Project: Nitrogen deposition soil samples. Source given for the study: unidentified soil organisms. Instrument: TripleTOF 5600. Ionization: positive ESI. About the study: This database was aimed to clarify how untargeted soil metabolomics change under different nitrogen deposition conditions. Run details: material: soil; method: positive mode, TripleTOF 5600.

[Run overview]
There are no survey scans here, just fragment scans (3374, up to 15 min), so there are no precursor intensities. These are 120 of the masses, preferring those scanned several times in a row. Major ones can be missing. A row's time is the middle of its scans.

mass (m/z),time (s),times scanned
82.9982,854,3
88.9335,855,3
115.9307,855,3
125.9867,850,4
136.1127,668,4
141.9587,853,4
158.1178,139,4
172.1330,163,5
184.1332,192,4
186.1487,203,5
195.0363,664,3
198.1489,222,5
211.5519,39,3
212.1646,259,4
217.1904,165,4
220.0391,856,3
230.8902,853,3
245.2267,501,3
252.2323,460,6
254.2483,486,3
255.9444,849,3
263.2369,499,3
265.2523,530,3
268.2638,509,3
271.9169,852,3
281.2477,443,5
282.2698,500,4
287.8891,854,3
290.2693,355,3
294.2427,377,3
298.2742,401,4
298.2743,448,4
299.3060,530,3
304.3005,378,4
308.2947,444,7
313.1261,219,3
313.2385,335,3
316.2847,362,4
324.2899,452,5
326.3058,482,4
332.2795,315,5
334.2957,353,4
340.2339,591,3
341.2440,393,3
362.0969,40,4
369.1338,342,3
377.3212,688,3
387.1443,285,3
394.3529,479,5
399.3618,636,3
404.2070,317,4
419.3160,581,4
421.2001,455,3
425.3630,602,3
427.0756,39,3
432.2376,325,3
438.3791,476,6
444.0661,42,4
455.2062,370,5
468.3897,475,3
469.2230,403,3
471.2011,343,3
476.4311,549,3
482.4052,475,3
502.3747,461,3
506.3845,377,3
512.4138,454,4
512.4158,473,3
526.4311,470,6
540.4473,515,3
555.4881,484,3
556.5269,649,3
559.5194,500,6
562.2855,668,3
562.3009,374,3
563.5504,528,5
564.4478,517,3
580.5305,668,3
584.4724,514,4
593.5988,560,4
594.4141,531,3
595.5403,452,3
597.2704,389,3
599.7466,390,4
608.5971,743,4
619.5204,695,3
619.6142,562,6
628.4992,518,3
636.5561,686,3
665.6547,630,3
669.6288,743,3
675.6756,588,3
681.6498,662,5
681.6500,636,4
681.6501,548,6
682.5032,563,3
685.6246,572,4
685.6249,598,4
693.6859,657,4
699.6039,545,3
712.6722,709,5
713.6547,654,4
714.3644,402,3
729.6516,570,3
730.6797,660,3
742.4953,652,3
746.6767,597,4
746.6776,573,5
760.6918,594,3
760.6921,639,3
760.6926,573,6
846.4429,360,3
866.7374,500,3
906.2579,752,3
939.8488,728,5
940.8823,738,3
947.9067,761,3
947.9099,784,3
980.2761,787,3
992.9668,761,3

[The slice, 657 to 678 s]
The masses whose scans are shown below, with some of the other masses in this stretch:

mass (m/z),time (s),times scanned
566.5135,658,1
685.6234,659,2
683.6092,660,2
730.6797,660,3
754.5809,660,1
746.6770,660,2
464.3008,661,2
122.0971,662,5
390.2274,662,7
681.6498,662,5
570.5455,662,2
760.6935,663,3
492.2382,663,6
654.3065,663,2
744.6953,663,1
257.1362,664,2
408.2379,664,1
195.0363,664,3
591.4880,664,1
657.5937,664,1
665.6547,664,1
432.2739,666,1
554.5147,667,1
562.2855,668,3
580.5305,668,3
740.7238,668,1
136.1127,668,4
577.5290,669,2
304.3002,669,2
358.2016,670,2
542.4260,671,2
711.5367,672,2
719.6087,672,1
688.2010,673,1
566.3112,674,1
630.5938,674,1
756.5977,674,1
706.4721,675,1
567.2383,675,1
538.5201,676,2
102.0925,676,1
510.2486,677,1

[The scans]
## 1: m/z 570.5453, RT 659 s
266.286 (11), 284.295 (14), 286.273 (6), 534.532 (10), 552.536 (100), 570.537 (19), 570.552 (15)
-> Lipid Cer 35:0;O3 (C35H71NO4, [M+H]+); chains and positions are not fixed. Confidence 0.95.
Peaks: 266.286 C18H36N+; 284.295 C18H38NO+; 286.273 C17H36NO2+; 552.536 C35H70NO3+; 570.552 C35H72NO4+ (precursor)

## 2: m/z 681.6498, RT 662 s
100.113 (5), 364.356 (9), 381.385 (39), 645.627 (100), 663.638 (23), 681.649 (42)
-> Ion C42H85N2O4+, likely [M+H]+ of C42H84N2O4; structure open. Confidence 0.98. Likely class: Fatty Acyls.
Peaks: 100.113 C6H14N+; 364.356 C24H46NO+; 381.385 C24H49N2O+; 645.627 C42H81N2O2+; 663.638 C42H83N2O3+; 681.649 C42H85N2O4+ (precursor)

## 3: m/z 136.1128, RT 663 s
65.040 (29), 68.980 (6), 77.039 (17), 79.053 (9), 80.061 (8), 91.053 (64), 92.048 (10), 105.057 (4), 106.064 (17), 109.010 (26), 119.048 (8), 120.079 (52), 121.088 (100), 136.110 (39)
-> The ion is C9H14N+. Confidence 1.00.
Peaks: 65.040 C5H5+; 77.039 C6H5+; 79.053 C6H7+; 91.053 C7H7+; 92.048 C6H6N+; 106.064 C7H8N+; 120.079 C8H10N+

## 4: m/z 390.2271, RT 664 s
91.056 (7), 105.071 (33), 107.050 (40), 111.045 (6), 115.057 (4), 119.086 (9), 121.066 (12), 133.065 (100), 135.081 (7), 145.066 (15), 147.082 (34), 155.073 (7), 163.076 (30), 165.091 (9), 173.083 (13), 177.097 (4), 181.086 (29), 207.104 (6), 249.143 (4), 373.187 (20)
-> The ion is C22H32NO5+. Confidence 0.99.
Peaks: 91.056 C7H7+; 105.071 C8H9+; 107.050 C7H7O+; 111.045 C6H7O2+; 119.086 C9H11+; 121.066 C8H9O+; 133.065 C9H9O+; 135.081 C9H11O+; 145.066 C10H9O+; 147.082 C10H11O+; 163.076 C10H11O2+; 165.091 C10H13O2+; 181.086 C10H13O3+

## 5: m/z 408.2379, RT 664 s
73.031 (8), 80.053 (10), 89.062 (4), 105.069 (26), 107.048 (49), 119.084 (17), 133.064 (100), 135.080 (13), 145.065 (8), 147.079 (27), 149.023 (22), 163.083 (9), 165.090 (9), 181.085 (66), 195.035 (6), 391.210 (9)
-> Ion C22H34NO6+, likely [M+NH4]+ of C22H30O6; structure open. Confidence 0.98.
Peaks: 105.069 C8H9+; 107.048 C7H7O+; 133.064 C9H9O+; 135.080 C9H11O+; 145.065 C10H9O+; 149.023 C8H5O3+; 165.090 C10H13O2+; 181.085 C10H13O3+; 391.210 C22H31O6+

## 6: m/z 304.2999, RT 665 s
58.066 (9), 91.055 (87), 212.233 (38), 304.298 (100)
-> Benzododecinium, CCCCCCCCCCCC[N+](C)(C)Cc1ccccc1 or a close isomer (C21H38N, [M]+). Confidence 0.95. Likely class: Benzene and substituted derivatives.
Peaks: 58.066 C3H8N+; 91.055 C7H7+; 304.298 C21H38N+ (precursor)
Structure candidates for C21H38N [M]+, most likely first: 0.48 Benzododecinium, CCCCCCCCCCCC[N+](C)(C)Cc1ccccc1; 0.52 something else

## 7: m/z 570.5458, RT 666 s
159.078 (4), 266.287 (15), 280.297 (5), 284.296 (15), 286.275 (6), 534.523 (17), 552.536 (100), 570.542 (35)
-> Ion C35H72NO4+, likely [M+H]+ of C35H71NO4; structure open. Confidence 0.94.
Peaks: 266.287 C18H36N+; 284.296 C18H38NO+; 286.275 C17H36NO2+; 534.523 C35H68NO2+; 552.536 C35H70NO3+; 570.542 C35H72NO4+ (precursor)

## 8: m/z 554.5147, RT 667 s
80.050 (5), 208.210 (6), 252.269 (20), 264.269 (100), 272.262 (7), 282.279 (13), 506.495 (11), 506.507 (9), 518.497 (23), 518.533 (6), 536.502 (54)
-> Ion C34H68NO4+, likely [M+H]+ of C34H67NO4; structure open. Confidence 0.97.
Peaks: 80.050 C5H6N+; 252.269 C17H34N+; 264.269 C18H34N+; 282.279 C18H36NO+; 506.495 C33H64NO2+; 518.497 C34H64NO2+; 536.502 C34H66NO3+

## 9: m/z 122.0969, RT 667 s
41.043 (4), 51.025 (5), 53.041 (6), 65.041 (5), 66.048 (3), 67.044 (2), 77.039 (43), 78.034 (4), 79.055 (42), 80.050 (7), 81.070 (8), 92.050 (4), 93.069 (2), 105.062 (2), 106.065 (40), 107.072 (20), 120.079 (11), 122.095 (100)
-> Ion C8H12N+, likely [M+H]+ of C8H11N; structure open. Confidence 0.98. Likely class: Pyridines and derivatives.
Peaks: 77.039 C6H5+; 78.034 C5H4N+; 79.055 C6H7+; 80.050 C5H6N+; 81.070 C6H9+; 92.050 C6H6N+; 93.069 C7H9+; 106.065 C7H8N+; 122.095 C8H12N+ (precursor)
Structure candidates for C8H11N [M+H]+, most likely first: 0.15 2,4,6-Trimethylpyridine, Cc1cc(C)nc(C)c1; 0.06 2,3,6-trimethylpyridine, Cc1ccc(C)c(C)n1; 0.04 2,3,5-Trimethylpyridine, Cc1cnc(C)c(C)c1; 0.75 something else

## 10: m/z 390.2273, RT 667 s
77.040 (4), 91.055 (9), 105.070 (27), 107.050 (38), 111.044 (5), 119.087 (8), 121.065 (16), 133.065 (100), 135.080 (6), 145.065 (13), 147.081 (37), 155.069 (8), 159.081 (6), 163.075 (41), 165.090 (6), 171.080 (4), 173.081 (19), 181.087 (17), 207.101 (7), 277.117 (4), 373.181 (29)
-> The ion is C22H32NO5+. Confidence 0.99.
Peaks: 91.055 C7H7+; 105.070 C8H9+; 107.050 C7H7O+; 111.044 C6H7O2+; 119.087 C9H11+; 121.065 C8H9O+; 133.065 C9H9O+; 135.080 C9H11O+; 145.065 C10H9O+; 147.081 C10H11O+; 155.069 C8H11O3+; 159.081 C11H11O+; 163.075 C10H11O2+; 165.090 C10H13O2+; 171.080 C12H11O+; 173.081 C8H13O4+; 181.087 C10H13O3+; 207.101 C12H15O3+

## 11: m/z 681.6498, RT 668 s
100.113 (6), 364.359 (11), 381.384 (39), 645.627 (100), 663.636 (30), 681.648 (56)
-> The ion is C42H85N2O4+. Confidence 0.98. Likely class: Fatty Acyls.
Peaks: 100.113 C6H14N+; 364.359 C24H46NO+; 381.384 C24H49N2O+; 645.627 C42H81N2O2+; 663.636 C42H83N2O3+; 681.648 C42H85N2O4+ (precursor)

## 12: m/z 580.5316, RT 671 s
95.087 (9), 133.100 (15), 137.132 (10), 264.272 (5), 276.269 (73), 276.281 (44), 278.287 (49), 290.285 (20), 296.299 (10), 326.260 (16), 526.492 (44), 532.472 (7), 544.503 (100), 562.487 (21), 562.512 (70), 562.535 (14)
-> The ion is C36H70NO4+. A better scan would help confirm this.

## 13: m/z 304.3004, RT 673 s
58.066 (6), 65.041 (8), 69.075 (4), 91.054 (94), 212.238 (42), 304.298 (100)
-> Benzododecinium, CCCCCCCCCCCC[N+](C)(C)Cc1ccccc1 or a close isomer (C21H38N, [M]+). Confidence 0.95. Likely class: Benzene and substituted derivatives.
Peaks: 58.066 C3H8N+; 91.054 C7H7+; 212.238 C14H30N+; 304.298 C21H38N+ (precursor)
Structure candidates for C21H38N [M]+, most likely first: 0.48 Benzododecinium, CCCCCCCCCCCC[N+](C)(C)Cc1ccccc1; 0.52 something else

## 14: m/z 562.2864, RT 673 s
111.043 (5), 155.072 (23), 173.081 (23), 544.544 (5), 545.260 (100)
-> Tentative composition C26H44NO12+. Confidence 0.69.
Peaks: 111.043 C6H7O2+; 155.072 C8H11O3+; 173.081 C8H13O4+; 545.260 C26H41O12+

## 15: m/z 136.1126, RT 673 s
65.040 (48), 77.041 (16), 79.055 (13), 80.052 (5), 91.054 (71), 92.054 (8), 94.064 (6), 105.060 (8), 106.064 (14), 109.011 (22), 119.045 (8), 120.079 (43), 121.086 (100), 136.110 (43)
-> Precursor loses C2H7N to 91.054. Small ions: 79.055 C6H7+, 65.040 C5H5+. Formula: undetermined. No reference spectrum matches.

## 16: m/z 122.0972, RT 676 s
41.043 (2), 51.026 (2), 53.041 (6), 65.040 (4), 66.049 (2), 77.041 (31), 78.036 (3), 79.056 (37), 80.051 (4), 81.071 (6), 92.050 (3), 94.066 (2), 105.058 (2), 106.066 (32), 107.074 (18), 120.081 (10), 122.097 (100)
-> Ion C8H12N+, likely [M+H]+ of C8H11N; structure open. Confidence 0.98. Likely class: Pyridines and derivatives.
Peaks: 65.040 C5H5+; 79.056 C6H7+; 80.051 C5H6N+; 81.071 C6H9+; 92.050 C6H6N+; 94.066 C6H8N+; 106.066 C7H8N+; 122.097 C8H12N+ (precursor)
Structure candidates for C8H11N [M+H]+, most likely first: 0.15 2,4,6-Trimethylpyridine, Cc1cc(C)nc(C)c1; 0.06 2,3,6-trimethylpyridine, Cc1ccc(C)c(C)n1; 0.04 2,3,5-Trimethylpyridine, Cc1cnc(C)c(C)c1; 0.75 something else

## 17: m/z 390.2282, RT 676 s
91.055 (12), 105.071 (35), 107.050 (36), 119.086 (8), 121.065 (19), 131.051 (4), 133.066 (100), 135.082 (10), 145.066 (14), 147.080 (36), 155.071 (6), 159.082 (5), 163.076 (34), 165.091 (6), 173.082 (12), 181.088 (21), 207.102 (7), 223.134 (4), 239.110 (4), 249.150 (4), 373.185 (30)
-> The ion is C22H32NO5+. Confidence 0.99.
Peaks: 91.055 C7H7+; 105.071 C8H9+; 107.050 C7H7O+; 119.086 C9H11+; 121.065 C8H9O+; 133.066 C9H9O+; 135.082 C9H11O+; 145.066 C10H9O+; 147.080 C10H11O+; 155.071 C8H11O3+; 159.082 C11H11O+; 163.076 C10H11O2+; 165.091 C10H13O2+; 173.082 C8H13O4+; 181.088 C10H13O3+; 207.102 C12H15O3+; 223.134 C13H19O3+; 249.150 C15H21O3+

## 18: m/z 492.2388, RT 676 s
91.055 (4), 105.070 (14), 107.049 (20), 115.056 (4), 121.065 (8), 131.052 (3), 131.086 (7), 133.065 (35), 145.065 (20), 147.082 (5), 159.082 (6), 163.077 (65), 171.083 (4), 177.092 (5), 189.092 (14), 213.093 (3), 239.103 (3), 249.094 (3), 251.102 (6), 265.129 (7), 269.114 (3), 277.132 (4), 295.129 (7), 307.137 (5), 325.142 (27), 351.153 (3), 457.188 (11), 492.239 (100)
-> Ion C29H34NO6+, likely [M+NH4]+ of C29H30O6; structure open. Confidence 0.94.
Peaks: 91.055 C7H7+; 105.070 C8H9+; 107.049 C7H7O+; 121.065 C8H9O+; 131.086 C10H11+; 133.065 C9H9O+; 145.065 C10H9O+; 163.077 C10H11O2+; 177.092 C11H13O2+; 189.092 C12H13O2+; 213.093 C14H13O2+; 325.142 C20H21O4+; 492.239 C29H34NO6+ (precursor)
Structure candidates for C29H30O6 [M+NH4]+, most likely first: 0.09 c1ccc(OCC2CO2)c(Cc2cccc(Cc3ccccc3OCC3CO3)c2OCC2CO2)c1; 0.06 CC(c1ccc(OCC2CO2)cc1)(c1ccc(OCC2CO2)cc1)c1ccc(OCC2CO2)cc1; 0.04 c1cc(OCC2CO2)ccc1Cc1ccc(Cc2ccc(OCC3CO3)cc2)c(OCC2CO2)c1; 0.81 something else

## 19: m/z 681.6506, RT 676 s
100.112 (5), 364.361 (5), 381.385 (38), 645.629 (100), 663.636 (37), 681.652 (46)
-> Ion C42H85N2O4+, likely [M+H]+ of C42H84N2O4; structure open. Confidence 0.98. Likely class: Fatty Acyls.
Peaks: 100.112 C6H14N+; 364.361 C24H46NO+; 381.385 C24H49N2O+; 645.629 C42H81N2O2+; 663.636 C42H83N2O3+; 681.652 C42H85N2O4+ (precursor)

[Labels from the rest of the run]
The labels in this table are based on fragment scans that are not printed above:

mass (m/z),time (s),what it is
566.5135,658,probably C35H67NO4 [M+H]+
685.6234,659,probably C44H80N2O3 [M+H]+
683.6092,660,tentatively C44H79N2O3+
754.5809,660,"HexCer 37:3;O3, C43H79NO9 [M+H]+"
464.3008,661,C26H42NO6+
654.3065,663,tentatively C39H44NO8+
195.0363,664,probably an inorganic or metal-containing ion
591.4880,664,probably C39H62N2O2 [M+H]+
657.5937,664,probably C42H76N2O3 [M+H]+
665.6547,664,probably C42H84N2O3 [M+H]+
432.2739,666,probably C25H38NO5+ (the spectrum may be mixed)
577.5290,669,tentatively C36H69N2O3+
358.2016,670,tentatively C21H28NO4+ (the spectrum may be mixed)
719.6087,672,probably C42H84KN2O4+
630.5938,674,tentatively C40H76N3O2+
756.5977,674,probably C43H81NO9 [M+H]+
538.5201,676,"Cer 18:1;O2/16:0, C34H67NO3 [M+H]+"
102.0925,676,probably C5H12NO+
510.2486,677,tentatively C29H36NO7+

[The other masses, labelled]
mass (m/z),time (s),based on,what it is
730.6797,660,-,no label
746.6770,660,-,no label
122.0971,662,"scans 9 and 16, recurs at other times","probably C8H11N [M+H]+ (perhaps background, or a peak's tail)"
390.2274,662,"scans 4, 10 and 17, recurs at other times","C22H32NO5+ (perhaps background, or a peak's tail)"
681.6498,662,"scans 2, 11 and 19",probably C42H84N2O4 [M+H]+
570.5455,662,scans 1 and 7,"Cer 35:0;O3, C35H71NO4 [M+H]+"
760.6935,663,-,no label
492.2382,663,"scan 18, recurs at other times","probably C29H30O6 [M+NH4]+ (perhaps background, or a peak's tail)"
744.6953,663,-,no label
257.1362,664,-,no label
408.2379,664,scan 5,probably C22H30O6 [M+NH4]+
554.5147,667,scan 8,probably C34H67NO4 [M+H]+
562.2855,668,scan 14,tentatively C26H44NO12+
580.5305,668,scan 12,probably C36H70NO4+
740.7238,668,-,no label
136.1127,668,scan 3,C9H14N+
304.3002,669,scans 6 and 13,"Benzododecinium or an isomer, C21H38N [M]+, usually a lab contaminant"
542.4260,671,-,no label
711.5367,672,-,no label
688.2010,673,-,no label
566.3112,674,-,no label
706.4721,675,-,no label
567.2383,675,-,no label